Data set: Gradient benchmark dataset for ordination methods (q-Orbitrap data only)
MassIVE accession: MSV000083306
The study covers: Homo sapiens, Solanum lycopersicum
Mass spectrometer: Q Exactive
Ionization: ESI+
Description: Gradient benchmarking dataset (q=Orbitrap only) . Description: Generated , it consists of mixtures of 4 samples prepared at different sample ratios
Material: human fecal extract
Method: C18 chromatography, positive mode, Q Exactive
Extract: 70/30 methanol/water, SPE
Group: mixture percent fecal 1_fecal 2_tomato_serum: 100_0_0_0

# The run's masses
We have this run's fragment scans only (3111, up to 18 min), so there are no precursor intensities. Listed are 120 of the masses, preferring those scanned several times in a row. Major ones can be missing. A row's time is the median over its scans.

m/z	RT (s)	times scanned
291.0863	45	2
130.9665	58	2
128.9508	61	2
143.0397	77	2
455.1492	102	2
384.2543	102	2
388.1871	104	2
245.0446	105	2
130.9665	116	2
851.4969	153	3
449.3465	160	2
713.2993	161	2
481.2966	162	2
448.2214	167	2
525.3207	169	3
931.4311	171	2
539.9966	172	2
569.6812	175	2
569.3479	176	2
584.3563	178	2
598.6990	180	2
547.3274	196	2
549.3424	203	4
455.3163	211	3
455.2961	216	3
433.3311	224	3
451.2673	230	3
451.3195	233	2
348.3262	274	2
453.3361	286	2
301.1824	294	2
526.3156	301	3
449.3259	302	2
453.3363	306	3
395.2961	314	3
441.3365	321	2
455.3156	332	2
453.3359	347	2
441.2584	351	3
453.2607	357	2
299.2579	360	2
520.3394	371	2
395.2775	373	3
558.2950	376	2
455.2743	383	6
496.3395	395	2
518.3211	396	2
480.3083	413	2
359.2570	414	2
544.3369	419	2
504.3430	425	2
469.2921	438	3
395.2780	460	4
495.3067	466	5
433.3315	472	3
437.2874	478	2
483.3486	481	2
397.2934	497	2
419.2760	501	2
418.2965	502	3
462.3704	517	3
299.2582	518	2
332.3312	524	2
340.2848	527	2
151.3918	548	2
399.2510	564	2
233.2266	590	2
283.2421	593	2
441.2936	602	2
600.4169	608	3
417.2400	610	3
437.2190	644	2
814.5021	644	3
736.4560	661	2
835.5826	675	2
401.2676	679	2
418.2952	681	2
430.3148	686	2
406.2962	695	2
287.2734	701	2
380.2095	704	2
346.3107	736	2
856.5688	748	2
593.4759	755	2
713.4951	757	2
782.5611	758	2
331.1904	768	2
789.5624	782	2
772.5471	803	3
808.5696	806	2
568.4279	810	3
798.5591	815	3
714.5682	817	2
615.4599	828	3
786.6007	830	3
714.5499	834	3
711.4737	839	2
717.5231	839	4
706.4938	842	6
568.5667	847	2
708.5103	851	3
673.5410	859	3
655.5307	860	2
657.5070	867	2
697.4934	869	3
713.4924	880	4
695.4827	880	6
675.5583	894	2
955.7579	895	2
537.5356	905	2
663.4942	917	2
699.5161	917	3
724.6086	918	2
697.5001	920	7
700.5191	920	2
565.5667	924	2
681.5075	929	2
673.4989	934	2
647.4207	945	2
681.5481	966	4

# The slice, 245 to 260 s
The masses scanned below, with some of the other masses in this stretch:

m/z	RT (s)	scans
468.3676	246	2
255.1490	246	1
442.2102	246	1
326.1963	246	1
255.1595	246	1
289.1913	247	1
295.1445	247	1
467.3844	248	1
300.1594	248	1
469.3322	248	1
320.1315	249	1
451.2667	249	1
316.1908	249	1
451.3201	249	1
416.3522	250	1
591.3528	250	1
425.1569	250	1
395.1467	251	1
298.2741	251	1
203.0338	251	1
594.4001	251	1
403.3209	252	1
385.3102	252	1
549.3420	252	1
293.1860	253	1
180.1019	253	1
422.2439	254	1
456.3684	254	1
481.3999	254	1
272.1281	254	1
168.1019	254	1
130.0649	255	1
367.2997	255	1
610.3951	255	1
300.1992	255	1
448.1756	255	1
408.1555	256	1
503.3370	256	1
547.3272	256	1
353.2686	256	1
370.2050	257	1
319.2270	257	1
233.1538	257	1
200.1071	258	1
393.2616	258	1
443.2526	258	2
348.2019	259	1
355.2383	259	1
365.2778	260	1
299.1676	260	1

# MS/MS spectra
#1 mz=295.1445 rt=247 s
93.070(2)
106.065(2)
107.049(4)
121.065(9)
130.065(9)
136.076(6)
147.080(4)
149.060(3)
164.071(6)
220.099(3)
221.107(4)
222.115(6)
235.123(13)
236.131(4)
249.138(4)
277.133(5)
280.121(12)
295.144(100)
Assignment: Ion formula C18H19N2O2+; adduct and structure open. Confidence 0.99. Likely class: Indoles and derivatives.
Peaks: 295.144 = C18H19N2O2+ precursor | 280.121 = C17H16N2O2+• | 277.133 = C18H17N2O+ (loss of H2O) | 249.138 = C17H17N2+ (loss of CH2O2) | 236.131 = C16H16N2+• | 235.123 = C16H15N2+ (loss of C2H4O2) | 222.115 = C15H14N2+• | 221.107 = C15H13N2+ (loss of C3H6O2) | 220.099 = C15H12N2+• | 164.071 = C9H10NO2+ | 149.060 = C9H9O2+ | 147.080 = C10H11O+ | 136.076 = C8H10NO+ | 130.065 = C9H8N+ | 121.065 = C8H9O+ | 107.049 = C7H7O+ | 106.065 = C7H8N+ | 93.070 = C7H9+

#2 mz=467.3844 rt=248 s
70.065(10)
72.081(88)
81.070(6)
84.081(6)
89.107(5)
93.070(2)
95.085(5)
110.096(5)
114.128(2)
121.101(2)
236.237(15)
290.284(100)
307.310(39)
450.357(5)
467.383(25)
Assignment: Ion formula C27H51N2O4+; adduct and structure open. Confidence 0.99.
Peaks: 467.383 = C27H51N2O4+ precursor | 450.357 = C27H48NO4+ (loss of NH3) | 307.310 = C20H39N2+ | 290.284 = C20H36N+ | 236.237 = C16H30N+ | 110.096 = C7H12N+ | 95.085 = C7H11+ | 89.107 = C4H13N2+ | 84.081 = C5H10N+ | 81.070 = C6H9+ | 72.081 = C4H10N+ | 70.065 = C4H8N+

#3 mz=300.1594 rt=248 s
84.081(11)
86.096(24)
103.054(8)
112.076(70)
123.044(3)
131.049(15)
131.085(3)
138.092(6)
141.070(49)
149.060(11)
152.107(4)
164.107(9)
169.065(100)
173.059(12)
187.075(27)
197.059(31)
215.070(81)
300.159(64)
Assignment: Tentatively O=C(C=CC=CC=Cc1ccc(O)c(O)c1)N1CCCCC1 (C18H21NO3, [M+H]+). Confidence 0.54.
Candidates for C18H21NO3 [M+H]+, with the chance of each: 0.54 O=C(C=CC=CC=Cc1ccc(O)c(O)c1)N1CCCCC1 | 0.46 not listed
Peaks: 300.159 = C18H22NO3+ precursor | 215.070 = C13H11O3+ (loss of C5H11N) | 197.059 = C13H9O2+ | 187.075 = C12H11O2+ | 173.059 = C11H9O2+ | 169.065 = C12H9O+ | 164.107 = C10H14NO+ | 152.107 = C9H14NO+ | 149.060 = C9H9O2+ | 141.070 = C11H9+ | 138.092 = C8H12NO+ | 131.049 = C9H7O+ | 112.076 = C6H10NO+ | 103.054 = C8H7+ | 86.096 = C5H12N+ | 84.081 = C5H10N+

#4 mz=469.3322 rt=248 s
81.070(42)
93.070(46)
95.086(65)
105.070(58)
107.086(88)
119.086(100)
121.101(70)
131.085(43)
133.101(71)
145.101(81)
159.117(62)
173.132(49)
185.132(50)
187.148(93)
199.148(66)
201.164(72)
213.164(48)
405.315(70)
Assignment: C30H45O4+; most likely C30H44O4 as [M+H]+. No structure assigned. Confidence 0.79. Likely class: Prenol lipids.
Peaks: 405.315 = C29H41O+ (loss of CH2O2 + H2O) | 213.164 = C16H21+ | 201.164 = C15H21+ | 199.148 = C15H19+ | 187.148 = C14H19+ | 185.132 = C14H17+ | 173.132 = C13H17+ | 159.117 = C12H15+ | 145.101 = C11H13+ | 131.085 = C10H11+ | 119.086 = C9H11+ | 107.086 = C8H11+ | 105.070 = C8H9+ | 95.086 = C7H11+ | 93.070 = C7H9+ | 81.070 = C6H9+

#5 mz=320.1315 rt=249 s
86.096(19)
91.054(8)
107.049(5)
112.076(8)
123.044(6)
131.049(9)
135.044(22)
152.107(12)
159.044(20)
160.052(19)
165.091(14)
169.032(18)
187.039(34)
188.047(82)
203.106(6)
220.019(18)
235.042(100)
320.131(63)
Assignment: C17H22NO3S+; most likely C17H21NO3S as [M+H]+. No structure assigned. Confidence 0.95.
Peaks: 320.131 = C17H22NO3S+ precursor | 235.042 = C12H11O3S+ (loss of C5H11N) | 220.019 = C11H8O3S+• | 203.106 = C13H15O2+ | 188.047 = C11H8O3+• | 187.039 = C11H7O3+ | 169.032 = C8H9O2S+ | 165.091 = C10H13O2+ | 160.052 = C10H8O2+• | 159.044 = C10H7O2+ | 152.107 = C9H14NO+ | 135.044 = C8H7O2+ | 131.049 = C9H7O+ | 123.044 = C7H7O2+ | 112.076 = C6H10NO+ | 107.049 = C7H7O+ | 91.054 = C7H7+ | 86.096 = C5H12N+

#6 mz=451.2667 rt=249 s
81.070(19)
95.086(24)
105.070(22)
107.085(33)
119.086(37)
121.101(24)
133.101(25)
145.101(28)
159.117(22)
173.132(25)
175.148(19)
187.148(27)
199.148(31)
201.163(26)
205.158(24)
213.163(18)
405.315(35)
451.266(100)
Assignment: Low-mass fragments fit 173.132 C13H17+, 159.117 C12H15+, 145.101 C11H13+, 119.086 C9H11+, 107.085 C8H11+, 105.070 C8H9+, 95.086 C7H11+, 81.070 C6H9+. Formula: undetermined. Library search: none.

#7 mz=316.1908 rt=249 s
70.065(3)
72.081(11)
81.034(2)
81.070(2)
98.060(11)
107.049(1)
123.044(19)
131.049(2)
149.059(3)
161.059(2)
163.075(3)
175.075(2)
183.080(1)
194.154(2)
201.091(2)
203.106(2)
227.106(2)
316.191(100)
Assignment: Ion formula C19H26NO3+; adduct and structure open. Confidence 0.99.
Candidates for C19H25NO3 [M+H]+, with the chance of each: 0.18 O=C(C=CC=CCCCCc1ccc(O)c(O)c1)N1CCCC1 (in silico) | 0.82 not listed
Peaks: 316.191 = C19H26NO3+ precursor | 227.106 = C15H15O2+ (loss of C4H11NO) | 203.106 = C13H15O2+ | 201.091 = C13H13O2+ | 194.154 = C12H20NO+ | 183.080 = C13H11O+ | 175.075 = C11H11O2+ | 163.075 = C10H11O2+ | 161.059 = C10H9O2+ | 149.059 = C9H9O2+ | 131.049 = C9H7O+ | 123.044 = C7H7O2+ | 107.049 = C7H7O+ | 98.060 = C5H8NO+ | 81.070 = C6H9+ | 81.034 = C5H5O+ | 72.081 = C4H10N+ | 70.065 = C4H8N+

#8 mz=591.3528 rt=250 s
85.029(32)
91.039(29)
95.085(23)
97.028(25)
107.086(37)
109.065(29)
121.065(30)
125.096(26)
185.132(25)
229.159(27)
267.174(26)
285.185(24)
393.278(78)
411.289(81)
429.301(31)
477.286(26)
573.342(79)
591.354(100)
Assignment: Ion formula C33H51O9+; adduct and structure open. Confidence 1.00.
Peaks: 591.354 = C33H51O9+ precursor | 573.342 = C33H49O8+ (loss of H2O) | 429.301 = C27H41O4+ | 411.289 = C27H39O3+ | 393.278 = C27H37O2+ | 285.185 = C19H25O2+ | 267.174 = C19H23O+ | 229.159 = C16H21O+ | 185.132 = C14H17+ | 125.096 = C8H13O+ | 121.065 = C8H9O+ | 109.065 = C7H9O+ | 107.086 = C8H11+ | 97.028 = C5H5O2+ | 95.085 = C7H11+ | 91.039 = C3H7O3+ | 85.029 = C4H5O2+

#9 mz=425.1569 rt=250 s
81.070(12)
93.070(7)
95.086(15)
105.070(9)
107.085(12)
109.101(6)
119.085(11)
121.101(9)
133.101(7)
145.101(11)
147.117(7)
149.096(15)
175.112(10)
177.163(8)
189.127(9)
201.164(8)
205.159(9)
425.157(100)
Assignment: Low-mass fragments fit 149.096 C10H13O+, 147.117 C11H15+, 145.101 C11H13+, 119.085 C9H11+, 109.101 C8H13+, 107.085 C8H11+, 105.070 C8H9+, 95.086 C7H11+, 93.070 C7H9+, 81.070 C6H9+. Formula: undetermined. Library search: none.

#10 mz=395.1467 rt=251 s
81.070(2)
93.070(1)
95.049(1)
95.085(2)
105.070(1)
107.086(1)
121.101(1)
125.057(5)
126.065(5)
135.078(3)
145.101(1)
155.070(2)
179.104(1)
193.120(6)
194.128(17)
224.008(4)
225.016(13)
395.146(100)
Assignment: Ion formula C21H24NaO6+; adduct and structure open. Confidence 1.00. Likely class: Coumarins and derivatives.
Peaks: 395.146 = C21H24NaO6+ precursor | 225.016 = C11H6NaO4+ | 193.120 = C10H18NaO2+ | 179.104 = C9H16NaO2+ | 155.070 = C8H11O3+ | 145.101 = C11H13+ | 135.078 = C7H12NaO+ | 125.057 = C5H10NaO2+ | 107.086 = C8H11+ | 105.070 = C8H9+ | 95.085 = C7H11+ | 95.049 = C6H7O+ | 93.070 = C7H9+ | 81.070 = C6H9+

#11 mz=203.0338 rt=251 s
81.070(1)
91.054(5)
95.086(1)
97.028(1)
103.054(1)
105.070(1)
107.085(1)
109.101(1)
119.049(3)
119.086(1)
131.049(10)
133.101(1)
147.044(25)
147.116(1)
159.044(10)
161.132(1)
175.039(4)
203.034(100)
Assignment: C11H7O4+; most likely C11H6O4 as [M+H]+. No structure assigned. Confidence 0.97. Likely class: Coumarins and derivatives.
Peaks: 203.034 = C11H7O4+ precursor | 175.039 = C10H7O3+ (loss of CO) | 159.044 = C10H7O2+ (loss of CO2) | 147.044 = C9H7O2+ (loss of C2O2) | 131.049 = C9H7O+ (loss of C2O3) | 119.049 = C8H7O+ (loss of C3O3) | 103.054 = C8H7+ (loss of C3O4)

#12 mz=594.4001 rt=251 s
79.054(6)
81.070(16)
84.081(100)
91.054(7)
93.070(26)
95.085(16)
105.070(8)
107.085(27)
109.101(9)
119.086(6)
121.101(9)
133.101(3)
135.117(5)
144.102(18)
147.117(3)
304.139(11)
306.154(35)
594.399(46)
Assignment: Ranked ion formulas (unconfirmed): C33H56NO8+, score 0.87. Under C33H56NO8+: peaks explained: 306.154 C13H24NO7+, 304.139 C13H22NO7+, 119.086 C9H11+, 109.101 C8H13+, 107.085 C8H11+, 105.070 C8H9+, 95.085 C7H11+, 93.070 C7H9+, 91.054 C7H7+, 81.070 C6H9+, 79.054 C6H7+. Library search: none.

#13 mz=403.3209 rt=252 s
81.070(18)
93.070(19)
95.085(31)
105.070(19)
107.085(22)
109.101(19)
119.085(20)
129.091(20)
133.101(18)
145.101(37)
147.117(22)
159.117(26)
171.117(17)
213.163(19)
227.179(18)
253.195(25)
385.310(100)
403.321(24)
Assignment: Ion formula C26H43O3+; adduct and structure open. Confidence 1.00. Likely class: Steroids and steroid derivatives.
Peaks: 403.321 = C26H43O3+ precursor | 385.310 = C26H41O2+ (loss of H2O) | 227.179 = C17H23+ | 213.163 = C16H21+ | 171.117 = C13H15+ | 159.117 = C12H15+ | 147.117 = C11H15+ | 145.101 = C11H13+ | 129.091 = C7H13O2+ | 119.085 = C9H11+ | 109.101 = C8H13+ | 107.085 = C8H11+ | 105.070 = C8H9+ | 95.085 = C7H11+ | 93.070 = C7H9+ | 81.070 = C6H9+

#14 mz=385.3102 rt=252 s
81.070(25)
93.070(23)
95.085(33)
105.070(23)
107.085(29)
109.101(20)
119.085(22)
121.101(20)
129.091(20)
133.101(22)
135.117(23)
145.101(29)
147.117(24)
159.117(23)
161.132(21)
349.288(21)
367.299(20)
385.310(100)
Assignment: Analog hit: 24-oxocholesterol (LMST01010133) | CC(C)C(=O)CCC(C)C1CCC2C3CC=C4CC(O)CCC4(C)C3CCC12C | [M+H-H2O]+ | delta +1.9793 | +O -CH2. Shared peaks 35, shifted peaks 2. Ion formula C26H41O2+. The formula is firmer than the structure.
Peaks: 385.310 = C26H41O2+ precursor | 367.299 = C26H39O+ (loss of H2O) | 161.132 = C12H17+ | 159.117 = C12H15+ | 147.117 = C11H15+ | 145.101 = C11H13+ | 129.091 = C7H13O2+ | 119.085 = C9H11+ | 109.101 = C8H13+ | 107.085 = C8H11+ | 105.070 = C8H9+ | 95.085 = C7H11+ | 93.070 = C7H9+ | 81.070 = C6H9+

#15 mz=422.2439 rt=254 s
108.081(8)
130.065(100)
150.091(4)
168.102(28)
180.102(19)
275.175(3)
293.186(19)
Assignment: Ion formula C25H32N3O3+; adduct and structure open. Confidence 0.94.
Peaks: 293.186 = C16H25N2O3+ | 180.102 = C10H14NO2+ | 168.102 = C9H14NO2+ | 130.065 = C9H8N+ | 108.081 = C7H10N+

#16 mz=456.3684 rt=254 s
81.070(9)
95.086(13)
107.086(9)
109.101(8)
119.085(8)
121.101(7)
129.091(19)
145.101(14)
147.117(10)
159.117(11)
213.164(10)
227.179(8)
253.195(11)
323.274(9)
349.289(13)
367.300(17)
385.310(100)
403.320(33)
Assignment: Tentatively CC(O)C(O)CCC(C)C1CCC2C3C(O)CC4CC(O)CCC4(C)C3CC(O)C12C or a related isomer (C26H46O5, [M+NH4]+). Confidence 0.52. Likely class: Steroids and steroid derivatives.
Candidates for C26H46O5 [M+NH4]+, with the chance of each: 0.11 CC(O)C(O)CCC(C)C1CCC2C3C(O)CC4CC(O)CCC4(C)C3CC(O)C12C | 0.11 CC(CCC(O)CCO)C1CCC2C3C(O)CC4CC(O)CCC4(C)C3CC(O)C12C | 0.78 not listed
Peaks: 403.320 = C26H43O3+ (loss of 2 H2O + NH3) | 385.310 = C26H41O2+ | 367.300 = C26H39O+ | 323.274 = C24H35+ | 227.179 = C17H23+ | 213.164 = C16H21+ | 159.117 = C12H15+ | 147.117 = C11H15+ | 145.101 = C11H13+ | 129.091 = C7H13O2+ | 119.085 = C9H11+ | 109.101 = C8H13+ | 107.086 = C8H11+ | 95.086 = C7H11+ | 81.070 = C6H9+

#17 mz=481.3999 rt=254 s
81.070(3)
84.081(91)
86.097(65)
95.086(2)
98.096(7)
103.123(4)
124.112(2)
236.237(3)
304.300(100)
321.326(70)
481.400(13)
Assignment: Ion formula C28H53N2O4+; adduct and structure open. Confidence 0.96.
Peaks: 481.400 = C28H53N2O4+ precursor | 321.326 = C21H41N2+ | 304.300 = C21H38N+ | 103.123 = C5H15N2+ | 98.096 = C6H12N+ | 86.097 = C5H12N+ | 84.081 = C5H10N+

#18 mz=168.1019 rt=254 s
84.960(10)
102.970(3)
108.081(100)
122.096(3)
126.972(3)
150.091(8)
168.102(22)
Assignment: C9H14NO2+; most likely C9H13NO2 as [M+H]+. No structure assigned. Confidence 0.98.
Peaks: 168.102 = C9H14NO2+ precursor | 150.091 = C9H12NO+ (loss of H2O) | 108.081 = C7H10N+ (loss of C2H4O2)

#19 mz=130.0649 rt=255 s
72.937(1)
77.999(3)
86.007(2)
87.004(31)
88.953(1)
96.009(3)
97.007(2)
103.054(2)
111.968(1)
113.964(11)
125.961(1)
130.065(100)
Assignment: Tentative composition C9H8N+. May be an in-source fragment.

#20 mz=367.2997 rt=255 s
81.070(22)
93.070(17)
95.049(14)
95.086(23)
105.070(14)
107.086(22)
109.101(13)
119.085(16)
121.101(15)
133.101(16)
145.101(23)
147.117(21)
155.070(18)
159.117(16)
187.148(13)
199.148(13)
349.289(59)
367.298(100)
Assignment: Ion formula C26H39O+; adduct and structure open. Confidence 0.97. Likely class: Steroids and steroid derivatives.
Peaks: 367.298 = C26H39O+ precursor | 349.289 = C26H37+ (loss of H2O) | 199.148 = C15H19+ | 187.148 = C14H19+ | 159.117 = C12H15+ | 147.117 = C11H15+ | 145.101 = C11H13+ | 119.085 = C9H11+ | 109.101 = C8H13+ | 107.086 = C8H11+ | 105.070 = C8H9+ | 95.086 = C7H11+ | 95.049 = C6H7O+ | 93.070 = C7H9+ | 81.070 = C6H9+

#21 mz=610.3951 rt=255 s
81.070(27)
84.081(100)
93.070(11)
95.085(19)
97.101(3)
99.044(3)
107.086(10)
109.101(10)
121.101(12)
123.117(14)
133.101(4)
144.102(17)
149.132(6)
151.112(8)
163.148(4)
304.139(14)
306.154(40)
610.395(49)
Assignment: Tentative composition C33H56NO9+. Confidence 0.54.
Peaks: 610.395 = C33H56NO9+ precursor | 306.154 = C13H24NO7+ | 304.139 = C13H22NO7+ | 151.112 = C10H15O+ | 149.132 = C11H17+ | 144.102 = C7H14NO2+ | 109.101 = C8H13+ | 107.086 = C8H11+ | 95.085 = C7H11+ | 93.070 = C7H9+ | 84.081 = C5H10N+ | 81.070 = C6H9+

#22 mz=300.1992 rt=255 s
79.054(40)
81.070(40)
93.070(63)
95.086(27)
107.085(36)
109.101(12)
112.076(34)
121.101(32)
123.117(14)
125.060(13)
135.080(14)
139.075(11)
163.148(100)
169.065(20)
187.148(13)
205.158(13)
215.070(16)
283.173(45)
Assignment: Ion formula C16H30NO2S+; adduct and structure open. Confidence 0.93.
Peaks: 283.173 = C16H27O2S+ (loss of NH3) | 205.158 = C14H21O+ | 187.148 = C14H19+ | 163.148 = C12H19+ | 139.075 = C8H11O2+ | 135.080 = C9H11O+ | 125.060 = C7H9O2+ | 112.076 = C6H10NO+ | 109.101 = C8H13+ | 107.085 = C8H11+ | 95.086 = C7H11+ | 93.070 = C7H9+ | 81.070 = C6H9+ | 79.054 = C6H7+

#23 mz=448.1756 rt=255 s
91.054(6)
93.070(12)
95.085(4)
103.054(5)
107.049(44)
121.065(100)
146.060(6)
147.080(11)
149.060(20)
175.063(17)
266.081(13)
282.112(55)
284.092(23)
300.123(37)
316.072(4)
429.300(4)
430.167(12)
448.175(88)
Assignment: Ion formula C26H26NO6+; adduct and structure open. Confidence 0.98.
Peaks: 448.175 = C26H26NO6+ precursor | 300.123 = C17H18NO4+ | 284.092 = C16H14NO4+ | 282.112 = C17H16NO3+ | 266.081 = C16H12NO3+ | 175.063 = C10H9NO2+• | 149.060 = C9H9O2+ | 147.080 = C10H11O+ | 146.060 = C9H8NO+ | 121.065 = C8H9O+ | 107.049 = C7H7O+ | 103.054 = C8H7+ | 95.085 = C7H11+ | 93.070 = C7H9+ | 91.054 = C7H7+

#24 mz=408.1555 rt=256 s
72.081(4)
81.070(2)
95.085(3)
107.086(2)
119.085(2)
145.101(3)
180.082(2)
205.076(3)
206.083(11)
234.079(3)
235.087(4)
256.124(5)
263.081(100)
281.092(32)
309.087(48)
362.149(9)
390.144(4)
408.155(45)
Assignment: C22H22N3O5+; most likely C22H21N3O5 as [M+H]+. No structure assigned. Confidence 0.93.
Candidates for C22H21N3O5 [M+H]+, with the chance of each: 0.23 CC(C)C(NC(=O)c1cc2c([nH]c3ccccc32)c(-c2ccc(CO)o2)n1)C(=O)O (in silico) | 0.77 not listed
Peaks: 408.155 = C22H22N3O5+ precursor | 390.144 = C22H20N3O4+ (loss of H2O) | 362.149 = C21H20N3O3+ (loss of CH2O2) | 309.087 = C17H13N2O4+ (loss of C5H9NO) | 281.092 = C16H13N2O3+ | 263.081 = C16H11N2O2+ | 206.083 = C14H10N2+• | 72.081 = C4H10N+

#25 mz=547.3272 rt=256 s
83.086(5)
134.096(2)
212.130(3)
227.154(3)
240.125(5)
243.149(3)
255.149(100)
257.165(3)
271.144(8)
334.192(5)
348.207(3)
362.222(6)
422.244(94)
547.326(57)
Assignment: C32H43N4O4+; most likely C32H42N4O4 as [M+H]+. No structure assigned. Confidence 0.76. Likely class: Tetrapyrroles and derivatives.
Peaks: 547.326 = C32H43N4O4+ precursor | 422.244 = C25H32N3O3+ | 362.222 = C23H28N3O+ | 334.192 = C21H24N3O+ | 271.144 = C16H19N2O2+ | 255.149 = C16H19N2O+ | 83.086 = C6H11+

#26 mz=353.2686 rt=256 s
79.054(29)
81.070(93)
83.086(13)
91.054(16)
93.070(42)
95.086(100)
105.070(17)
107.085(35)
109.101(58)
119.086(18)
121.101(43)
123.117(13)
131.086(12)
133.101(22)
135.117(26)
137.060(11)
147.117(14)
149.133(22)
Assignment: Likely the lipid MG 18:3 (C21H36O4, [M+H]+). Confidence 0.90.
Peaks: 149.133 = C11H17+ | 147.117 = C11H15+ | 137.060 = C8H9O2+ | 131.086 = C10H11+ | 119.086 = C9H11+ | 109.101 = C8H13+ | 107.085 = C8H11+ | 105.070 = C8H9+ | 95.086 = C7H11+ | 93.070 = C7H9+ | 91.054 = C7H7+ | 83.086 = C6H11+ | 81.070 = C6H9+ | 79.054 = C6H7+

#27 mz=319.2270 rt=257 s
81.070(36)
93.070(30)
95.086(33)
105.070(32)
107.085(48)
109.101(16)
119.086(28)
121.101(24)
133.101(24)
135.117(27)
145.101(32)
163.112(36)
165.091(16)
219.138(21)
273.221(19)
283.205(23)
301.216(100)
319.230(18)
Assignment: Ion formula C20H31O3+; adduct and structure open. Confidence 1.00.
Peaks: 319.230 = C20H31O3+ precursor | 301.216 = C20H29O2+ (loss of H2O) | 283.205 = C20H27O+ (loss of 2 H2O) | 273.221 = C19H29O+ (loss of CH2O2) | 219.138 = C14H19O2+ | 165.091 = C10H13O2+ | 163.112 = C11H15O+ | 145.101 = C11H13+ | 119.086 = C9H11+ | 109.101 = C8H13+ | 107.085 = C8H11+ | 105.070 = C8H9+ | 95.086 = C7H11+ | 93.070 = C7H9+ | 81.070 = C6H9+

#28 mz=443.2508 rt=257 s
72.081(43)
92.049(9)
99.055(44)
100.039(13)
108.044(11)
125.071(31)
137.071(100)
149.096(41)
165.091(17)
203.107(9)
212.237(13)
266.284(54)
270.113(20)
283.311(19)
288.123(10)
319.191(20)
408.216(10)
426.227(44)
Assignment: Low-mass fragments fit 165.091 C10H13O2+, 149.096 C10H13O+, 137.071 C7H9N2O+, 125.071 C6H9N2O+, 108.044 C6H6NO+, 100.039 C4H6NO2+, 99.055 C4H7N2O+, 92.049 C6H6N+, 72.081 C4H10N+. Ranked ion formulas (unconfirmed): C21H39N4O2S2+, score 0.35; C23H36N2NaO5+, score 0.19. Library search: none.

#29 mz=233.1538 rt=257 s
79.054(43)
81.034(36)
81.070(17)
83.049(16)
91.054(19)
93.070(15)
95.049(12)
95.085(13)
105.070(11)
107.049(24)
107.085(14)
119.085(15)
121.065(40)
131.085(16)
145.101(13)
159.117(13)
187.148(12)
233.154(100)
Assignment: Ion formula C15H21O2+; adduct and structure open. Confidence 1.00.
Peaks: 233.154 = C15H21O2+ precursor | 187.148 = C14H19+ (loss of CH2O2) | 159.117 = C12H15+ (loss of C3H6O2) | 145.101 = C11H13+ (loss of C4H8O2) | 131.085 = C10H11+ | 121.065 = C8H9O+ | 119.085 = C9H11+ | 107.085 = C8H11+ | 107.049 = C7H7O+ | 105.070 = C8H9+ | 95.085 = C7H11+ | 95.049 = C6H7O+ | 93.070 = C7H9+ | 91.054 = C7H7+ | 83.049 = C5H7O+ | 81.070 = C6H9+ | 81.034 = C5H5O+ | 79.054 = C6H7+

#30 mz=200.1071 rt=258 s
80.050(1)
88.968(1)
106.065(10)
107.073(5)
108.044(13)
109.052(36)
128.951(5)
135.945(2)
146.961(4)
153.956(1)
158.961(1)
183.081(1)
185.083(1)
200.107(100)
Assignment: C13H14NO+; most likely C13H13NO as [M+H]+. No structure assigned. Confidence 0.99. Likely class: Benzene and substituted derivatives.
Candidates for C13H13NO [M+H]+, with the chance of each: 0.16 p-(p-Toluidino)phenol, Cc1ccc(Nc2ccc(O)cc2)cc1 | 0.03 4-(2-methylanilino)phenol, Cc1ccccc1Nc1ccc(O)cc1 | 0.81 not listed
Peaks: 200.107 = C13H14NO+ precursor | 109.052 = C6H7NO+• | 108.044 = C6H6NO+ (loss of C7H8) | 107.073 = C7H9N+• | 106.065 = C7H8N+ (loss of C6H6O)

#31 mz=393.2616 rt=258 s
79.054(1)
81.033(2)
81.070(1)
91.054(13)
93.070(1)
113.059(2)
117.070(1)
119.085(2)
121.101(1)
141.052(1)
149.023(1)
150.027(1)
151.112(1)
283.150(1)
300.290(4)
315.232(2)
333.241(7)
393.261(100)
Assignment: Losses from the precursor: C2H4O2 to 333.241. Low-mass fragments fit 151.112 C10H15O+, 119.085 C9H11+, 117.070 C9H9+, 113.059 C6H9O2+, 93.070 C7H9+, 91.054 C7H7+, 81.070 C6H9+, 81.033 C5H5O+, 79.054 C6H7+. Possible markers: 91.054 (benzyl or tropylium). Formula: undetermined. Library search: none.

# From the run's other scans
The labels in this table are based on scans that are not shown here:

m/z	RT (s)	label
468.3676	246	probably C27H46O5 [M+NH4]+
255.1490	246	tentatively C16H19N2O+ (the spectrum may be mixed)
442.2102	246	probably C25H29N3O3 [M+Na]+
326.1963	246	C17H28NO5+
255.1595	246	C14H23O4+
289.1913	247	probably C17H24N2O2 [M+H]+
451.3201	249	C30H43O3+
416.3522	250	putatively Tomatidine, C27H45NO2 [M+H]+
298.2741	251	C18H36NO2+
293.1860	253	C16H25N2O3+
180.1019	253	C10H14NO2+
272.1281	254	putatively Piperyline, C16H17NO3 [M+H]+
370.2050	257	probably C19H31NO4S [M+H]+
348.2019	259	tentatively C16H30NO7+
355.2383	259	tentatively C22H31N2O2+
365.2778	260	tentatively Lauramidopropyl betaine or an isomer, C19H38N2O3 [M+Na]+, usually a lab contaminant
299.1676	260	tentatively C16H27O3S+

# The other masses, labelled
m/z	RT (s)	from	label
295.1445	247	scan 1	C18H19N2O2+
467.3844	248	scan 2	C27H51N2O4+
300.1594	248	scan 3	tentatively O=C(C=CC=CC=Cc1ccc(O)c(O)c1)N1CCCCC1, C18H21NO3 [M+H]+
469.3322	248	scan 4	probably C30H44O4 [M+H]+
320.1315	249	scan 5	probably C17H21NO3S [M+H]+
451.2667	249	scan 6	unknown
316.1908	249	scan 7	C19H26NO3+
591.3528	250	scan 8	C33H51O9+
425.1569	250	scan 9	unknown
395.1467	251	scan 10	C21H24NaO6+
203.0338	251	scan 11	probably C11H6O4 [M+H]+
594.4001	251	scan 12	unknown
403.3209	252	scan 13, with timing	probably [M+H-2H2O]+ of the molecule that gives 456.3684 (C26H46O5)
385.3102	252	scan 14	C26H41O2+
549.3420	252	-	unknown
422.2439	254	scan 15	C25H32N3O3+
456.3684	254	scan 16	tentatively CC(O)C(O)CCC(C)C1CCC2C3C(O)CC4CC(O)CCC4(C)C3CC(O)C12C or an isomer, C26H46O5 [M+NH4]+
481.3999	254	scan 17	C28H53N2O4+
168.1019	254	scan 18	probably C9H13NO2 [M+H]+
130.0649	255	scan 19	tentatively C9H8N+
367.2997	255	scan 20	C26H39O+
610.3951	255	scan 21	tentatively C33H56NO9+
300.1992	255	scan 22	C16H30NO2S+
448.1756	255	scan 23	C26H26NO6+
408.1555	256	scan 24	probably C22H21N3O5 [M+H]+
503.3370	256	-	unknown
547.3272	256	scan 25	probably C32H42N4O4 [M+H]+
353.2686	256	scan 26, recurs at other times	likely MG 18:3, C21H36O4 [M+H]+ (perhaps background, or a peak's tail)
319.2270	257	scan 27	C20H31O3+
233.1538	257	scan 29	C15H21O2+
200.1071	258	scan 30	probably C13H13NO [M+H]+
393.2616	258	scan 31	unknown
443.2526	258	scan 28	unknown

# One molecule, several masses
- At 254 s, 2 masses probably come from one molecule, tentatively CC(O)C(O)CCC(C)C1CCC2C3C(O)CC4CC(O)CCC4(C)C3CC(O)C12C or an isomer (C26H46O5): 456.3684 [M+NH4]+ and 403.3209 [M+H-2H2O]+.